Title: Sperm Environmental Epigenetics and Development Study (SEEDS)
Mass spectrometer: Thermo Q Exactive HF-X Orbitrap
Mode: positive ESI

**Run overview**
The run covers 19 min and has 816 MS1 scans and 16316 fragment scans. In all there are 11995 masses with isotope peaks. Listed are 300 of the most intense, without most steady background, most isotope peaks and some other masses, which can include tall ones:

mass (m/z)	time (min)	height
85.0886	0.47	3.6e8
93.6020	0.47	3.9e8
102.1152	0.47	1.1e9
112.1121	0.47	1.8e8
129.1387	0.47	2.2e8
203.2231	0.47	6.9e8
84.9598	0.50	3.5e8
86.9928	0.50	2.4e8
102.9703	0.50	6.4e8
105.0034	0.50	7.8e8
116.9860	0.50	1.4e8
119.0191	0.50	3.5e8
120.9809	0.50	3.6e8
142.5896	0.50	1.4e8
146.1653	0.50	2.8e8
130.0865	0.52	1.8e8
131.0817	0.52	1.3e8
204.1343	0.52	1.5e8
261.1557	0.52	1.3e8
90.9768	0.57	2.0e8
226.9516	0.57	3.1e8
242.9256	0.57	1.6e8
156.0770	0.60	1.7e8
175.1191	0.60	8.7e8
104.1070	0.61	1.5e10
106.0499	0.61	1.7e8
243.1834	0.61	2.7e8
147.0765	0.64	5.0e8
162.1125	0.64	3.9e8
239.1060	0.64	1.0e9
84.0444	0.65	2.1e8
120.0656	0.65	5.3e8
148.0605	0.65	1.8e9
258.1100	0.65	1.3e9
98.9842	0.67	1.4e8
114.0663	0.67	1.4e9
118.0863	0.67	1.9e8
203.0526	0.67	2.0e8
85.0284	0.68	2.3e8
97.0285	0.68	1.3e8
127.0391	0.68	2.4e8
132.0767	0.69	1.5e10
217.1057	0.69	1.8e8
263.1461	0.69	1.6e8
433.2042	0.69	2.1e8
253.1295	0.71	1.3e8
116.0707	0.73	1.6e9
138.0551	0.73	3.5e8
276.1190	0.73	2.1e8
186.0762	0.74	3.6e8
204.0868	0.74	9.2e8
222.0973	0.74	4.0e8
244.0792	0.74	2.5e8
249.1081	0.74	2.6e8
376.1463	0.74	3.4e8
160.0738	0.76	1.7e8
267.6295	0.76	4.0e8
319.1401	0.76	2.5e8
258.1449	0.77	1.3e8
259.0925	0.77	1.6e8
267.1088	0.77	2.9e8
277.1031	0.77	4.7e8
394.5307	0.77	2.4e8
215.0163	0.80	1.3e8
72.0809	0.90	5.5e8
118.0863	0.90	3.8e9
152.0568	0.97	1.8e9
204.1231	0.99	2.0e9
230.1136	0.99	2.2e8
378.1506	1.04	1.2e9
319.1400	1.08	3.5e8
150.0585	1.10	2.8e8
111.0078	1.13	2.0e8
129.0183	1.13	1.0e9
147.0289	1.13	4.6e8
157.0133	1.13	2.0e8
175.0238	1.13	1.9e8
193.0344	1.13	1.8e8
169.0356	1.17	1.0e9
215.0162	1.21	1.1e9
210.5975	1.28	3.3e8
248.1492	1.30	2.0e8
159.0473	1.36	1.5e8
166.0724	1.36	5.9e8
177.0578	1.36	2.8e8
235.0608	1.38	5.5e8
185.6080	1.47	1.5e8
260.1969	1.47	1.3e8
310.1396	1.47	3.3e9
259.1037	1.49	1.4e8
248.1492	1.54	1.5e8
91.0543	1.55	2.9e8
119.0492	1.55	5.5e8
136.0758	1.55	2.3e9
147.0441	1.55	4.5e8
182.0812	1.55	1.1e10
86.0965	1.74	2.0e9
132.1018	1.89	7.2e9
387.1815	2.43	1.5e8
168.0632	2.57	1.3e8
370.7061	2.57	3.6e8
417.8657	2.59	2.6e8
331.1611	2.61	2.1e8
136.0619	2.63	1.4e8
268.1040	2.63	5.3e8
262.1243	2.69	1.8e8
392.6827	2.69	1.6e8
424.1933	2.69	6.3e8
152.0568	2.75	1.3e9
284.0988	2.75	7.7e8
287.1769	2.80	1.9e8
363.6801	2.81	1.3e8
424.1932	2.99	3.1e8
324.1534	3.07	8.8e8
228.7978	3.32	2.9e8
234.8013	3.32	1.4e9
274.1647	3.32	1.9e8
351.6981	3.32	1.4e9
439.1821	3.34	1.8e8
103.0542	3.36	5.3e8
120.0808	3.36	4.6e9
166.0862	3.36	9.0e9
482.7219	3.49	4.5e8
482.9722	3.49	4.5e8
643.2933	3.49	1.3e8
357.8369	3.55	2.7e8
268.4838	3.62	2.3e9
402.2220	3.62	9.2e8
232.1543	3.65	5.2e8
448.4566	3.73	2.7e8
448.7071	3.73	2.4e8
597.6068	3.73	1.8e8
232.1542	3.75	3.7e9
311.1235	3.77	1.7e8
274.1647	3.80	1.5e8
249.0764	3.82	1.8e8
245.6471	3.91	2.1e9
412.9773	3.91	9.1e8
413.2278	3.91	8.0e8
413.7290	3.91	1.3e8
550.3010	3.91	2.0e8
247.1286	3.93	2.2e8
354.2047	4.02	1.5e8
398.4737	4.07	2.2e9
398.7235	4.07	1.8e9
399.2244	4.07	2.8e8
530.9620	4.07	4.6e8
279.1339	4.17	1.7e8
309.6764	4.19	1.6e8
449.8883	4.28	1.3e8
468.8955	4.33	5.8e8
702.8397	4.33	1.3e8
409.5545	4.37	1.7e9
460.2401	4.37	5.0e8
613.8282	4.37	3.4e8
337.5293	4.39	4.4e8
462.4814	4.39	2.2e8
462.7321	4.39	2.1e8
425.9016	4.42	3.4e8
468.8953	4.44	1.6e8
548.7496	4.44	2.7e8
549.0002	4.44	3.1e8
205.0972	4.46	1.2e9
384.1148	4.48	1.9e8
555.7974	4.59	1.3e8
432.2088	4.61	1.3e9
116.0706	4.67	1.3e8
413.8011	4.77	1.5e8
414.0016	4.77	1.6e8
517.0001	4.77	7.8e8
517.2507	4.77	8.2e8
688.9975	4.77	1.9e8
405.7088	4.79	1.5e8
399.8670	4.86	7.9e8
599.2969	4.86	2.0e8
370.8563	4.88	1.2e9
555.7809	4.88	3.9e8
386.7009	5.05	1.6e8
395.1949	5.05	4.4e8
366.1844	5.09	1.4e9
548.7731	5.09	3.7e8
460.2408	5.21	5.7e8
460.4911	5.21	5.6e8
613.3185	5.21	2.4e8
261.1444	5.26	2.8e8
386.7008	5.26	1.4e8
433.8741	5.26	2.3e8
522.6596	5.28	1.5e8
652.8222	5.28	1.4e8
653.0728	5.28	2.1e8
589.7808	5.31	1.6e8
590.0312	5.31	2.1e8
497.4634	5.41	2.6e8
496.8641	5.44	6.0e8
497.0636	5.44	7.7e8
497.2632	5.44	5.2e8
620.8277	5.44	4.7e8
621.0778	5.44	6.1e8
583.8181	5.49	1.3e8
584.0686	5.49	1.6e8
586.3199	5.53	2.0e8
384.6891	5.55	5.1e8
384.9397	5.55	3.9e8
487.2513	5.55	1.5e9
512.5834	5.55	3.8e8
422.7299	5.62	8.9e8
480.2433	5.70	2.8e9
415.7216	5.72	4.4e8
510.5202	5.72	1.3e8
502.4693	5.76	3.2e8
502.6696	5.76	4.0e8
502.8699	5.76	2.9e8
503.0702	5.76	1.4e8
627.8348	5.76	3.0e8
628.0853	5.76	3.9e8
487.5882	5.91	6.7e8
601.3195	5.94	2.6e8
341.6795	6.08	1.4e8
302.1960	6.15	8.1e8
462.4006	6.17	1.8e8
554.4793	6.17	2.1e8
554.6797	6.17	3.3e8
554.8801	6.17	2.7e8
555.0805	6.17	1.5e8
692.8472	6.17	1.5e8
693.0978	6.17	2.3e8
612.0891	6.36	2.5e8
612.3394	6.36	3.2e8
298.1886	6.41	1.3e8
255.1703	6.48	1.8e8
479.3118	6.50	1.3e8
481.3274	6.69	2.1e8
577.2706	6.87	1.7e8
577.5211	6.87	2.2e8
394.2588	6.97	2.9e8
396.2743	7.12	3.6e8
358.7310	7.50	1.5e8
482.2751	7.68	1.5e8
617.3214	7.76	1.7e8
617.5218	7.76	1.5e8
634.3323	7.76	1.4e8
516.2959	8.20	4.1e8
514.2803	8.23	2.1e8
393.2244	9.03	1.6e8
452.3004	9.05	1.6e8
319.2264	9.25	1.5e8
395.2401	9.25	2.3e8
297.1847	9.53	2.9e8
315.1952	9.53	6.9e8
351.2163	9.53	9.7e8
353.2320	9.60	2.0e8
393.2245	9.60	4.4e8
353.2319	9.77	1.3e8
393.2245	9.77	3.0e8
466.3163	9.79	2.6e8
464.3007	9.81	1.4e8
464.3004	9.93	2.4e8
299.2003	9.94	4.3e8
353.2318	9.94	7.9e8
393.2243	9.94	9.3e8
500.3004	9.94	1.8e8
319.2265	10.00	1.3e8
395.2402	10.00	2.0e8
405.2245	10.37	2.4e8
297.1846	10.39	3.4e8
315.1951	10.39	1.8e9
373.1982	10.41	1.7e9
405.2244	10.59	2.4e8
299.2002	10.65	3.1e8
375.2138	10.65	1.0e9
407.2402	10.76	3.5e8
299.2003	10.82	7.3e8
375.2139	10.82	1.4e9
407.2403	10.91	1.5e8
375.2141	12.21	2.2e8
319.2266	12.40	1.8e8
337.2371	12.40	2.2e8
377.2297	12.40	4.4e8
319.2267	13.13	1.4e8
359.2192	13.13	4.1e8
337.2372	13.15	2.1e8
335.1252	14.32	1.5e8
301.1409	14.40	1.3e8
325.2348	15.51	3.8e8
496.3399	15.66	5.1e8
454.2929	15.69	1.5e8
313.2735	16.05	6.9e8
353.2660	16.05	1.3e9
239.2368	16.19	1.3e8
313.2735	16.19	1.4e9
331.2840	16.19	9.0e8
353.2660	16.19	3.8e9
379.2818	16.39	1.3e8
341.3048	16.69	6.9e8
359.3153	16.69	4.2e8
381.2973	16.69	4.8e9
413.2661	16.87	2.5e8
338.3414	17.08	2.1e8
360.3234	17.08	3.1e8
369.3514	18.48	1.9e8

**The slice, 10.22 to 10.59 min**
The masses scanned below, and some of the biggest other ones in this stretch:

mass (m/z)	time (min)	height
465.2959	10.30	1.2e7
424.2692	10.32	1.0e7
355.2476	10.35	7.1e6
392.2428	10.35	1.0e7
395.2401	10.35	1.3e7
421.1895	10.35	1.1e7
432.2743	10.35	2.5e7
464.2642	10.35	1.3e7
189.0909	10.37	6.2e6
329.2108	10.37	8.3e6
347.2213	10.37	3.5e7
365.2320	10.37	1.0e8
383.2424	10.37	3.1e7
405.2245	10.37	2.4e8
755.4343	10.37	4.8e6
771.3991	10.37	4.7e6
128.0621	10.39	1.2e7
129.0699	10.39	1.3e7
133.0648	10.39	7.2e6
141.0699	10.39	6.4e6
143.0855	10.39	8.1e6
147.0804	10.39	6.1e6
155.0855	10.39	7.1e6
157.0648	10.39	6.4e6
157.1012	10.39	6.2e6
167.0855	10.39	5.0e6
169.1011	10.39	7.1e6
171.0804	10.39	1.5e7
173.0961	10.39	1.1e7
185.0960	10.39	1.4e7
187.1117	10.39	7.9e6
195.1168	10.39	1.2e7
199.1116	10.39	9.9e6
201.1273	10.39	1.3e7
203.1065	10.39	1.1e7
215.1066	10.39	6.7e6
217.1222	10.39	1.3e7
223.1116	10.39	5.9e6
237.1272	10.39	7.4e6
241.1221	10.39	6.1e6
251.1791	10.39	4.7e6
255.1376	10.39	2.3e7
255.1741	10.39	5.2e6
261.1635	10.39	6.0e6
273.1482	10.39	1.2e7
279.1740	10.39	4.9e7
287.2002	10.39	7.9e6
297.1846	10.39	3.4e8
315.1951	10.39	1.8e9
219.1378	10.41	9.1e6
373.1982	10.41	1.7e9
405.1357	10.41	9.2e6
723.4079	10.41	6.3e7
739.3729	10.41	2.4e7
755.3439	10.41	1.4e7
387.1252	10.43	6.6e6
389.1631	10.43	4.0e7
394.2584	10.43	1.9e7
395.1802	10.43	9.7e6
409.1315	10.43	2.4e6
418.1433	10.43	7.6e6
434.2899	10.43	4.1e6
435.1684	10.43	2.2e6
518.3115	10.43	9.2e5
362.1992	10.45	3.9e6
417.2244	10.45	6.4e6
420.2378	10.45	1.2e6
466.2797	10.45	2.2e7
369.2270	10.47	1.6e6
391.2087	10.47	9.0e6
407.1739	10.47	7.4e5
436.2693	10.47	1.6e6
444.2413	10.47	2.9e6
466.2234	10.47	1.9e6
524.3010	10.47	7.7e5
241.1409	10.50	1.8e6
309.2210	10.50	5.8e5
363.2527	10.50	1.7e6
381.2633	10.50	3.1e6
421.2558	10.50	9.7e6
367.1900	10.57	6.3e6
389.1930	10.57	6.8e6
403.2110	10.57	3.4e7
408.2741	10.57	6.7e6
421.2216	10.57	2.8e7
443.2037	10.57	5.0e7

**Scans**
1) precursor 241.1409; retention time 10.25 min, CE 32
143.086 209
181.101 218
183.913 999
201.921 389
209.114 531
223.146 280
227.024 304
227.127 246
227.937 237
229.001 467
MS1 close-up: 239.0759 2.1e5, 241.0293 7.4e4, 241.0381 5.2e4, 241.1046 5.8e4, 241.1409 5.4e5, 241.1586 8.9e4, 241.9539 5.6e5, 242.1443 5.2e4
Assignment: Mass differences fit CH4O to 209.114.

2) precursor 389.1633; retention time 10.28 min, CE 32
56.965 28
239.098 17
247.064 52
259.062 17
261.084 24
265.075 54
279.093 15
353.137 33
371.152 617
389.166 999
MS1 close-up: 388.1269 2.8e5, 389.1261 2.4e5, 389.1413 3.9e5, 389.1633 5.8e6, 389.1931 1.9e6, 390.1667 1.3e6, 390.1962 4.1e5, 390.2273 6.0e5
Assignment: Likely metal adduct ion. Confidence 0.52.

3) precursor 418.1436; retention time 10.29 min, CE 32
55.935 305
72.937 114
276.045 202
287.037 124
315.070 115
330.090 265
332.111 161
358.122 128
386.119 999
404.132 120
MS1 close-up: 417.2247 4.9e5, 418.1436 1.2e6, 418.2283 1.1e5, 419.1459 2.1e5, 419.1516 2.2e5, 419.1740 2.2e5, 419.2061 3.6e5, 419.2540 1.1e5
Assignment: Reads as iron adduct ion (FeC18H33NO4Cl+). Confidence 0.77.

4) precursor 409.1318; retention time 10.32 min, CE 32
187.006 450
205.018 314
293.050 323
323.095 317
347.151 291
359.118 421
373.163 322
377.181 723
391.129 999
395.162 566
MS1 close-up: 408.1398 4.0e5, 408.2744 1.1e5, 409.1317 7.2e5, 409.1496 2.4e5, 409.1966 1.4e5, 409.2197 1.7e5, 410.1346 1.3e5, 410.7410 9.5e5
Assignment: No confident match or formula.

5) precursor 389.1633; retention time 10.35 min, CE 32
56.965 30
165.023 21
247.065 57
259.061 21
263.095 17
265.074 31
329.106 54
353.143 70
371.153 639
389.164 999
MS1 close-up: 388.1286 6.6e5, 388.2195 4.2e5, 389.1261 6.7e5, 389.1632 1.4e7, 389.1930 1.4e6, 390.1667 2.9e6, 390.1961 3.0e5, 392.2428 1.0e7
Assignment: Likely metal adduct ion. Confidence 0.52.

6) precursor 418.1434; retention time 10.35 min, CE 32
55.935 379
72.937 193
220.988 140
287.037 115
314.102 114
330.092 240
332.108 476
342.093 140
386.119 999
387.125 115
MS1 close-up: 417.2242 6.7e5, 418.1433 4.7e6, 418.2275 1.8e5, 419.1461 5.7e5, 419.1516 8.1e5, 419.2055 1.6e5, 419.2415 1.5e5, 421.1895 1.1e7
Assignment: Reads as iron adduct ion (FeC18H33NO4Cl+). Confidence 0.77.

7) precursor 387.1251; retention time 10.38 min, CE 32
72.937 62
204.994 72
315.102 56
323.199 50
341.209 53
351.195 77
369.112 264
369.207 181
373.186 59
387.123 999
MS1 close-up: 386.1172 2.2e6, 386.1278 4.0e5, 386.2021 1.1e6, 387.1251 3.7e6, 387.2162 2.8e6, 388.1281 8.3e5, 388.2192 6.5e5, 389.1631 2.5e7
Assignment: Not annotated.

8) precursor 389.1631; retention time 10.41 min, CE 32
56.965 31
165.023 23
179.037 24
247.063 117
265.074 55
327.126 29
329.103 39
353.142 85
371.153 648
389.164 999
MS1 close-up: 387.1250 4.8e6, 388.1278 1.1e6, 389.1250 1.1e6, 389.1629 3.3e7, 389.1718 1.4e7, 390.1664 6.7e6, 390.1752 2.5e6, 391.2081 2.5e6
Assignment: Likely metal adduct ion. Confidence 0.52.

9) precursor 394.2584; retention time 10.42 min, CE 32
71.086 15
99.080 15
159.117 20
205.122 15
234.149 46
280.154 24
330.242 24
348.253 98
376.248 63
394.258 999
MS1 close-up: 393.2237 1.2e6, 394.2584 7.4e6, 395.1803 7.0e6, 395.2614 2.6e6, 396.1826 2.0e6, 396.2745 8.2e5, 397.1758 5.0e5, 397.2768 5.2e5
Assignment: Ion formula C22H36NO5+; adduct and structure open. Confidence 0.99.
Peak formulas, by exact mass: 394.258 precursor; 376.248 C22H34NO4+ (loss of H2O); 348.253 C21H34NO3+ (loss of CH2O2); 330.242 C21H32NO2+ (loss of CH2O2 + H2O); 280.154 C15H22NO4+ (loss of C7H14O); 234.149 C14H20NO2+ (loss of C8H16O3); 205.122 C13H17O2+ (loss of C9H19NO3); 159.117 C12H15+; 99.080 C6H11O+; 71.086 C5H11+

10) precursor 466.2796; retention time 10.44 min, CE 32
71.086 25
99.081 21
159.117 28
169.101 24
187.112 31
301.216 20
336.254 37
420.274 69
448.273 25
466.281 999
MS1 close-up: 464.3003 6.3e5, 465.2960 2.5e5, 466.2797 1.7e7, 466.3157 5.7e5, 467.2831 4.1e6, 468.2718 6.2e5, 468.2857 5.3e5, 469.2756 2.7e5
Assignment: Likely formula C25H39NO7 ([M+H]+, ion C25H40NO7+). Confidence 0.83.
Peak formulas, by exact mass: 466.281 precursor; 420.274 C24H38NO5+ (loss of CH2O2); 336.254 C20H34NO3+ (loss of C5H6O4); 301.216 C20H29O2+ (loss of C5H11NO5); 187.112 C13H15O+; 169.101 C13H13+; 159.117 C12H15+; 99.081 C6H11O+; 71.086 C5H11+

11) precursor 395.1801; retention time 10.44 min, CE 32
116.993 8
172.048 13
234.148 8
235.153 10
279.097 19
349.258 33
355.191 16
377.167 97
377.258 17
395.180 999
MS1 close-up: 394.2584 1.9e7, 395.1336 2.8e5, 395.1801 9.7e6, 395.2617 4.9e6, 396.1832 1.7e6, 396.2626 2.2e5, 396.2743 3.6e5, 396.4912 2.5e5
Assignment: No annotation.

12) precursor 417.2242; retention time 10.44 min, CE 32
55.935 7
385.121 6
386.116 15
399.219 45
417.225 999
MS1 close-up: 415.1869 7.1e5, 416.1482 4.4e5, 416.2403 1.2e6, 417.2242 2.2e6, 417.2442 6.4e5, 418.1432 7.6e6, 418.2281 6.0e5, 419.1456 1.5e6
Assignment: Best ion formula, uncertain: C22H34NaO6+. A better scan would help confirm this.

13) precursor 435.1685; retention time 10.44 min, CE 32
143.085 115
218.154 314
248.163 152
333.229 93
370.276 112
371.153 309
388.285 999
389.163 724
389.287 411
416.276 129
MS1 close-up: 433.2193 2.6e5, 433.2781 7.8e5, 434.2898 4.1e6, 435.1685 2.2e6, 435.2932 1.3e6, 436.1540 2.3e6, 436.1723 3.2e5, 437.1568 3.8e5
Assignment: Mass differences fit CH2O2 to 389.163, CH2O2 + H2O to 371.153. Low-mass fragments fit 143.085 C11H11+.

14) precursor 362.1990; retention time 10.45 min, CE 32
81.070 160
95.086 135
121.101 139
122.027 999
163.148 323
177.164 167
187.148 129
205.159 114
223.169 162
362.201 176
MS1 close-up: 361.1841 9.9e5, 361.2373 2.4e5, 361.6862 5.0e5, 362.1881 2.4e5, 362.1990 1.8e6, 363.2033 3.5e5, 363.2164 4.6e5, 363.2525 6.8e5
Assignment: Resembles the [M+H]+ spectrum of 3-hydroxylauroyl cysteine (CCCCCCCCCC(O)CC(=O)NC(CS)C(=O)O, m/z 320.1890); the precursor differs by +C2H2O. That gives C17H31NO5S ([M+H]+). The scaffold is a hypothesis.
Peak formulas, by exact mass: 362.201 precursor; 223.169 C14H23O2+ (loss of C3H9NO3S); 205.159 C14H21O+; 163.148 C12H19+ (loss of C5H13NO5S); 122.027 C3H8NO2S+; 121.101 C9H13+; 95.086 C7H11+; 81.070 C6H9+

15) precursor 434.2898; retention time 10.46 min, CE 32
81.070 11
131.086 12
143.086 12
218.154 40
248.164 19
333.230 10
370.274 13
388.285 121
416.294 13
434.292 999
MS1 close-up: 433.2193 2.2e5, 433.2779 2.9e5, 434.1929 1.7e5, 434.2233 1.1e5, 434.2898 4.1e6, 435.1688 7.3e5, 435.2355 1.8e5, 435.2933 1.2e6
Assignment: Ion formula C25H40NO5+; adduct and structure open. Confidence 0.96.
Peak formulas, by exact mass: 434.292 precursor; 388.285 C24H38NO3+ (loss of CH2O2); 370.274 C24H36NO2+ (loss of CH2O2 + H2O); 248.164 C15H22NO2+ (loss of C10H18O3); 218.154 C14H20NO+; 143.086 C11H11+; 131.086 C10H11+; 81.070 C6H9+

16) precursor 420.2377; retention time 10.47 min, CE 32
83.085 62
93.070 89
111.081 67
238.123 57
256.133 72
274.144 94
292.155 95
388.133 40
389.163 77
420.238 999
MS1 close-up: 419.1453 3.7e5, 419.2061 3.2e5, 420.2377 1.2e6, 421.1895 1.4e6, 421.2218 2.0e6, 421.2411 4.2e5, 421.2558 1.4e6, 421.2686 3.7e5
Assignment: Best ion formula, uncertain: C23H34NO6+. Confidence 0.57.
Peak formulas, by exact mass: 420.238 precursor; 292.155 C16H22NO4+ (loss of C7H12O2); 274.144 C16H20NO3+ (loss of C7H14O3); 256.133 C16H18NO2+ (loss of C7H16O4); 111.081 C7H11O+; 93.070 C7H9+; 83.085 C6H11+
Candidates for C23H33NO6 [M+H]+, with the chance of each: Aranorosin, CCCCCCC(C)C=C(C)C=CC(=O)NC1CC2(OC1O)C1OC1C(=O)C1OC12: 0.14; something else: 0.86

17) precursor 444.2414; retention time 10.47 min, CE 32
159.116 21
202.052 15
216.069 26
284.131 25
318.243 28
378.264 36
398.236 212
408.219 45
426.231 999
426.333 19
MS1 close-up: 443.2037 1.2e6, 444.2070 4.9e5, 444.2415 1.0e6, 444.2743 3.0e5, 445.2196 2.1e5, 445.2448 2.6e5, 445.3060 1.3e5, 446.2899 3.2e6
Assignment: Ion formula C22H38NO6S+; adduct and structure open. Confidence 0.96.
Peak formulas, by exact mass: 426.231 C22H36NO5S+ (loss of H2O); 398.236 C21H36NO4S+ (loss of CH2O2)

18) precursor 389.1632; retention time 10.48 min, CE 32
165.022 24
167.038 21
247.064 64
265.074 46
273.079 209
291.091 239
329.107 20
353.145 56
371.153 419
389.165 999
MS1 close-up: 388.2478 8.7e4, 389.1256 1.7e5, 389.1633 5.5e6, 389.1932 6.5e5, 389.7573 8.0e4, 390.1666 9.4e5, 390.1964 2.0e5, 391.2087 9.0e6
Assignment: Likely metal adduct ion. Confidence 0.53.

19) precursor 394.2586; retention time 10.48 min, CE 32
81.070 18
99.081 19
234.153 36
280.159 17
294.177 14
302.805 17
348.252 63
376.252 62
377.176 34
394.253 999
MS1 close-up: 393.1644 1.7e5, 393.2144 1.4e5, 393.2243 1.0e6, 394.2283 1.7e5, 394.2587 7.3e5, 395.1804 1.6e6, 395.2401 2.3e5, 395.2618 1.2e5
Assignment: Low-mass fragments fit 99.081 C6H11O+, 81.070 C6H9+.

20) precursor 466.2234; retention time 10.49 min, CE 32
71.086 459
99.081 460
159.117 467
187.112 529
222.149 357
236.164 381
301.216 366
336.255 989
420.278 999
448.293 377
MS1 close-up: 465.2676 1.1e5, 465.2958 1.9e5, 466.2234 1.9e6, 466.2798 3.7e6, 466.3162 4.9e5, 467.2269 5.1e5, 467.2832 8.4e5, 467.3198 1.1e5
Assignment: Ion formula C22H37NNaO6S+; adduct and structure open. This ion alone may not settle the call. Confidence 0.94. The spectrum may be mixed.
Peak formulas, by exact mass: 336.255 C20H34NO3+ (loss of C2H3NaO3S); 301.216 C20H29O2+; 236.164 C14H22NO2+; 222.149 C13H20NO2+; 187.112 C13H15O+; 159.117 C12H15+; 99.081 C6H11O+; 71.086 C5H11+

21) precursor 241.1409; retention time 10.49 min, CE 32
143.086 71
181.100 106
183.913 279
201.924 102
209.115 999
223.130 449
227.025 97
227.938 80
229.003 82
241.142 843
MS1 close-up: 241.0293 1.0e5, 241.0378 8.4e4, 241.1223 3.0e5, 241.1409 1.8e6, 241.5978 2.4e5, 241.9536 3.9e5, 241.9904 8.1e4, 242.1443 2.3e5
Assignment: Mass differences fit H2O to 223.130, CH4O to 209.115. Formula candidates: C11H22NaO4+, score 0.23.

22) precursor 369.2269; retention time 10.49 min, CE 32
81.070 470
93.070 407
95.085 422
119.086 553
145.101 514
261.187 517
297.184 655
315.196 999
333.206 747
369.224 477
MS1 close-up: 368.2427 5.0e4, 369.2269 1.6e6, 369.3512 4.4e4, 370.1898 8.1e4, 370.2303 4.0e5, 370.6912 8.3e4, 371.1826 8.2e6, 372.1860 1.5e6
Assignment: Likely formula C20H32O6 ([M+H]+, ion C20H33O6+). Confidence 0.74.
Peak formulas, by exact mass: 369.224 precursor; 333.206 C20H29O4+ (loss of 2 H2O); 315.196 C20H27O3+ (loss of 3 H2O); 145.101 C11H13+; 119.086 C9H11+; 95.085 C7H11+; 93.070 C7H9+; 81.070 C6H9+

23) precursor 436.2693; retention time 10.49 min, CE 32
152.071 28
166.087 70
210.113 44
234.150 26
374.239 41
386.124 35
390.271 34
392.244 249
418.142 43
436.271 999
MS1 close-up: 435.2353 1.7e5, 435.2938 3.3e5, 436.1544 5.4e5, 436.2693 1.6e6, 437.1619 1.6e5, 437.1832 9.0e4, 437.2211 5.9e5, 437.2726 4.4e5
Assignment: Ion formula C24H38NO6+; adduct and structure open. Confidence 0.94.
Peak formulas, by exact mass: 436.271 precursor; 392.244 C22H34NO5+ (loss of C2H4O); 234.150 C14H20NO2+; 210.113 C11H16NO3+; 166.087 C9H12NO2+; 152.071 C8H10NO2+

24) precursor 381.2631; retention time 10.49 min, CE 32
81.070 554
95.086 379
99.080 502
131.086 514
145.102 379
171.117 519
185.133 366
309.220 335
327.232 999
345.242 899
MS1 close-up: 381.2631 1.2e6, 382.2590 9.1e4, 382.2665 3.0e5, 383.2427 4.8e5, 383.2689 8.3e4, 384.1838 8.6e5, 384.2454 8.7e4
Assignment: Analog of cholic acid (CC(CCC(=O)O)C1CCC2C3C(O)CC4CC(O)CCC4(C)C3CC(O)C12C); mass difference -28.0313, -C2H4. That gives C22H36O5 ([M+H]+). The scaffold is a hypothesis.
Peak formulas, by exact mass: 345.242 C22H33O3+ (loss of 2 H2O); 327.232 C22H31O2+ (loss of 3 H2O); 185.133 C14H17+; 171.117 C13H15+; 145.102 C11H13+; 131.086 C10H11+; 95.086 C7H11+; 81.070 C6H9+

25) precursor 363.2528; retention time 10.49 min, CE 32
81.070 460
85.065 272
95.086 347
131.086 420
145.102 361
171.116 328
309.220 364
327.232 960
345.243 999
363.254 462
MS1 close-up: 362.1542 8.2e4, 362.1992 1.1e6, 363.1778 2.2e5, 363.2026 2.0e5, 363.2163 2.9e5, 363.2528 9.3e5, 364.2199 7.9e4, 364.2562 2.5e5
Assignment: Comes out with scan 24, and together they fit one molecule, C22H36O5, as [M+H]+ there and [M+H-H2O]+ here. That would make the ion C22H35O4+.
Peak formulas, by exact mass: 363.254 precursor; 345.243 C22H33O3+ (loss of H2O); 327.232 C22H31O2+ (loss of 2 H2O); 309.220 C22H29O+ (loss of 3 H2O); 171.116 C13H15+ (loss of C9H20O4); 145.102 C11H13+; 131.086 C10H11+; 95.086 C7H11+; 85.065 C5H9O+; 81.070 C6H9+

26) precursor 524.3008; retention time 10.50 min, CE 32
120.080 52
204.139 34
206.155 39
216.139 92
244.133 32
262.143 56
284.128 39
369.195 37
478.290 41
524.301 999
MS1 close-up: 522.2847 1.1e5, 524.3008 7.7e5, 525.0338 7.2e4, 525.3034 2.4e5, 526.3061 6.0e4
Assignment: Precursor ion composition C31H42NO6+; no structure assigned.
Peak formulas, by exact mass: 524.301 precursor; 369.195 C22H27NO4+•; 284.128 C17H18NO3+; 262.143 C15H20NO3+; 244.133 C15H18NO2+; 216.139 C14H18NO+; 204.139 C13H18NO+; 120.080 C8H10N+

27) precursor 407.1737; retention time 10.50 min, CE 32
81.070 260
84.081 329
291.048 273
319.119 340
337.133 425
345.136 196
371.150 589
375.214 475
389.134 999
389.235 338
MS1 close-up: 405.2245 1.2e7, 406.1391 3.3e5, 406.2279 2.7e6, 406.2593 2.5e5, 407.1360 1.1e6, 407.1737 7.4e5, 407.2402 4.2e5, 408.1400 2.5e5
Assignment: Low-mass fragments fit 84.081 C5H10N+, 81.070 C6H9+. The spectrum may be mixed.

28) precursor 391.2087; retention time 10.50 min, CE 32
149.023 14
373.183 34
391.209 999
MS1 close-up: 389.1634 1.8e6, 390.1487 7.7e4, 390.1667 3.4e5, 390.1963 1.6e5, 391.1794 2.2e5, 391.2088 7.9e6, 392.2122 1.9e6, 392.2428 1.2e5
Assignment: Best ion formula, uncertain: C20H32NaO6+. This ion alone may not settle the call.

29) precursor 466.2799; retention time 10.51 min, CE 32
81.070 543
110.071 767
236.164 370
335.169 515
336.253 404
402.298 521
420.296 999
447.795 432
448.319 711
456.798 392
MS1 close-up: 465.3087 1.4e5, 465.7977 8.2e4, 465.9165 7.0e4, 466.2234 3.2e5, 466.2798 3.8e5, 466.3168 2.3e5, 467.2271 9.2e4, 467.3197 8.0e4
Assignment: Likely formula C25H39NO7 ([M+H]+, ion C25H40NO7+). A better scan would help confirm this. Confidence 0.77. The spectrum may be mixed.
Peak formulas, by exact mass: 336.253 C20H34NO3+ (loss of C5H6O4); 236.164 C14H22NO2+; 81.070 C6H9+

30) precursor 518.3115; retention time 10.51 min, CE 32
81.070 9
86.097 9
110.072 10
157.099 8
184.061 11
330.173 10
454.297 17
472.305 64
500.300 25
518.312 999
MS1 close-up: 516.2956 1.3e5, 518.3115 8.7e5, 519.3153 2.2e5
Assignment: Mass differences fit H2O to 500.300, CH2O2 to 472.305, CH2O2 + H2O to 454.297. Low-mass fragments fit 86.097 C5H12N+, 81.070 C6H9+. Formula candidates: C24H49NNaO7S+, score 0.34.

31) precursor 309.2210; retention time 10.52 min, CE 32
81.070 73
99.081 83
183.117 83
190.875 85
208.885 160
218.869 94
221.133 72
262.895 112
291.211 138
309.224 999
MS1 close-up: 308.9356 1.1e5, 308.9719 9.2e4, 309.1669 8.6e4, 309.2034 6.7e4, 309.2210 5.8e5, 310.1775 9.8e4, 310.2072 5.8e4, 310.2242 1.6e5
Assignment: Mass differences fit H2O to 291.211. Low-mass fragments fit 99.081 C6H11O+, 81.070 C6H9+.

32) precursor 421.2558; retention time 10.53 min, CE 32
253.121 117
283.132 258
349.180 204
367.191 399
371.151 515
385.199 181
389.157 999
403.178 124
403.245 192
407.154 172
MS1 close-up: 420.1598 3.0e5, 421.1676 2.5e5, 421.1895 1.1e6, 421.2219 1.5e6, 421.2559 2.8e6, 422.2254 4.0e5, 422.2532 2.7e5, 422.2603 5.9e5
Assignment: Best ion formula, uncertain: C22H38NaO6+. A better scan would help confirm this. Much of the strong signal is not assigned to this ion. The spectrum may be mixed.

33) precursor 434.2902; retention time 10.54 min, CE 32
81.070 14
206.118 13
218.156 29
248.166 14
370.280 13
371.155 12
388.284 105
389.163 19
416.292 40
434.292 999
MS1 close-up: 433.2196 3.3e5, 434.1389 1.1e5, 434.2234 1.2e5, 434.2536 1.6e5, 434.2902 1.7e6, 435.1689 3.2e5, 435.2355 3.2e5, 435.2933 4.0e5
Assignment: Likely formula C25H39NO5 ([M+H]+, ion C25H40NO5+). Confidence 0.79.
Peak formulas, by exact mass: 434.292 precursor; 388.284 C24H38NO3+ (loss of CH2O2); 248.166 C15H22NO2+ (loss of C10H18O3); 206.118 C12H16NO2+; 81.070 C6H9+

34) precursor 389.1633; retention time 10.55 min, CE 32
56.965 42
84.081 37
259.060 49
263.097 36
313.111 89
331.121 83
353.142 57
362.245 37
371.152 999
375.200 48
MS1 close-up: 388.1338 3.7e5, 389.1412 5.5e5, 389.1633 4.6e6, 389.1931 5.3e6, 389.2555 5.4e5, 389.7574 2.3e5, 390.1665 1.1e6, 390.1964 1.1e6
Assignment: Likely metal adduct ion. Confidence 0.52. The spectrum may be mixed.

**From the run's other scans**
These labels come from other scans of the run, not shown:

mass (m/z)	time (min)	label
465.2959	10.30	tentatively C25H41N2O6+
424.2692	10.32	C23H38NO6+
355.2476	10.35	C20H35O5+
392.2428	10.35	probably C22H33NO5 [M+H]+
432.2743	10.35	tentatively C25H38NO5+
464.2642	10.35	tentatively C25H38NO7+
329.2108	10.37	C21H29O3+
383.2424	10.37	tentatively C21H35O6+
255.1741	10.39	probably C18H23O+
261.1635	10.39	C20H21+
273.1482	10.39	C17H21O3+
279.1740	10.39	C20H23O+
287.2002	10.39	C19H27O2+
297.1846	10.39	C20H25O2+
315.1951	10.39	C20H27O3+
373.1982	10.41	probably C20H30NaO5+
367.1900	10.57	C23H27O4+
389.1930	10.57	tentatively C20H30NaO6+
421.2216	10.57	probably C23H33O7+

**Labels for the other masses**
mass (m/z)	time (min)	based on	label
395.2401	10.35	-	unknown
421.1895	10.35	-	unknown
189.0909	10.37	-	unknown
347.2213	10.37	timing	probably [M+H-2H2O]+ of the molecule that gives 383.2424 (tentatively C21H34O6)
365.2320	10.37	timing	probably [M+H-H2O]+ of the molecule that gives 383.2424 (tentatively C21H34O6)
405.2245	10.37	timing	probably [M+Na]+ of the molecule that gives 383.2424 (tentatively C21H34O6)
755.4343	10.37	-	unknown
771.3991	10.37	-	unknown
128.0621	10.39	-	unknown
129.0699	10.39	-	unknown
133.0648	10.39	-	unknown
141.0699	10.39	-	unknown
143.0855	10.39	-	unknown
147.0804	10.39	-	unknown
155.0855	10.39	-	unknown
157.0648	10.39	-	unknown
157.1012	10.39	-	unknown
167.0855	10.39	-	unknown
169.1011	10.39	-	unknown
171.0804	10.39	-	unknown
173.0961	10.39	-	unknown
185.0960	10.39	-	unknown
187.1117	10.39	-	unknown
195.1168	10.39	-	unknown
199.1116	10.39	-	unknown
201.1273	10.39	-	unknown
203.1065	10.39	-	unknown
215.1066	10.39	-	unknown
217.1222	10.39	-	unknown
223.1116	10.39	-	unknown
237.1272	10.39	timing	probably [M+H-2H2O]+ of the molecule that gives 273.1482 (C17H20O3)
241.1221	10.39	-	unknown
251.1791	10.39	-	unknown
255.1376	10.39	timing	probably [M+H-H2O]+ of the molecule that gives 273.1482 (C17H20O3)
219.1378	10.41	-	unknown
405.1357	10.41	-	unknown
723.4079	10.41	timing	probably [2M+Na]+ of the molecule that gives 373.1982 (C20H30O5)
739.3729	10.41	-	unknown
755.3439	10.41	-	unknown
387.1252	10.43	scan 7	unknown
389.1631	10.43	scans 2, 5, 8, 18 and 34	probably a metal adduct ion
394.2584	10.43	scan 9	C22H36NO5+
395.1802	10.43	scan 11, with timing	probably [M+2Na-H]+ of the molecule that gives 373.1982 (C20H30O5)
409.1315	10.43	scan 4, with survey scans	probably an isotope peak of 407.1359
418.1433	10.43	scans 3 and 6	probably an iron adduct ion
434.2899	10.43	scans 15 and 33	probably C25H39NO5 [M+H]+
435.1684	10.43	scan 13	unknown
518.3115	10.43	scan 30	unknown
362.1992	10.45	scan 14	probably C17H31NO5S [M+H]+
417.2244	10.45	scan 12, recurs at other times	tentatively C22H34NaO6+ (perhaps background, or a peak's tail)
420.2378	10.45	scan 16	tentatively C23H34NO6+
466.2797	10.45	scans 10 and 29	probably C25H39NO7 [M+H]+
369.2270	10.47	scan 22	probably C20H32O6 [M+H]+
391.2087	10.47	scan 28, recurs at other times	tentatively C20H32NaO6+ (perhaps background, or a peak's tail)
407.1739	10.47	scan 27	unknown
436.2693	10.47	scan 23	C24H38NO6+
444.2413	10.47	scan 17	C22H38NO6S+
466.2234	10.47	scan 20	probably C22H37NNaO6S+ (the spectrum may be mixed)
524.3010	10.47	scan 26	C31H42NO6+
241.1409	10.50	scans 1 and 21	unknown
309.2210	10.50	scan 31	unknown
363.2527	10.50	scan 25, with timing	probably [M+H-H2O]+ of the molecule that gives 381.2633 (C22H36O5)
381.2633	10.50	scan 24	probably C22H36O5 [M+H]+
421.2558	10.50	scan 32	tentatively C22H38NaO6+ (the spectrum may be mixed)
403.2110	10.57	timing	probably [M+H-H2O]+ of the molecule that gives 421.2216 (C23H32O7)
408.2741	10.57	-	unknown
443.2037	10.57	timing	probably [M+Na]+ of the molecule that gives 421.2216 (C23H32O7)

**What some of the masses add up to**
- At 10.37 min, 4 masses probably come from one molecule, C21H34O6: 383.2424 [M+H]+, 405.2245 [M+Na]+, 365.2320 [M+H-H2O]+ and 347.2213 [M+H-2H2O]+.
- At 10.39 min, 3 masses probably come from one molecule, C17H20O3: 273.1482 [M+H]+, 255.1376 [M+H-H2O]+ and 237.1272 [M+H-2H2O]+.
- At 10.41 min, 3 masses probably come from one molecule, C20H30O5: 373.1982 [M+Na]+, 395.1802 [M+2Na-H]+ and 723.4079 [2M+Na]+.
- At 10.50 min, 2 masses probably come from one molecule, C22H36O5: 381.2633 [M+H]+ and 363.2527 [M+H-H2O]+.
- At 10.57 min, 3 masses probably come from one molecule, C23H32O7: 421.2216 [M+H]+, 443.2037 [M+Na]+ and 403.2110 [M+H-H2O]+.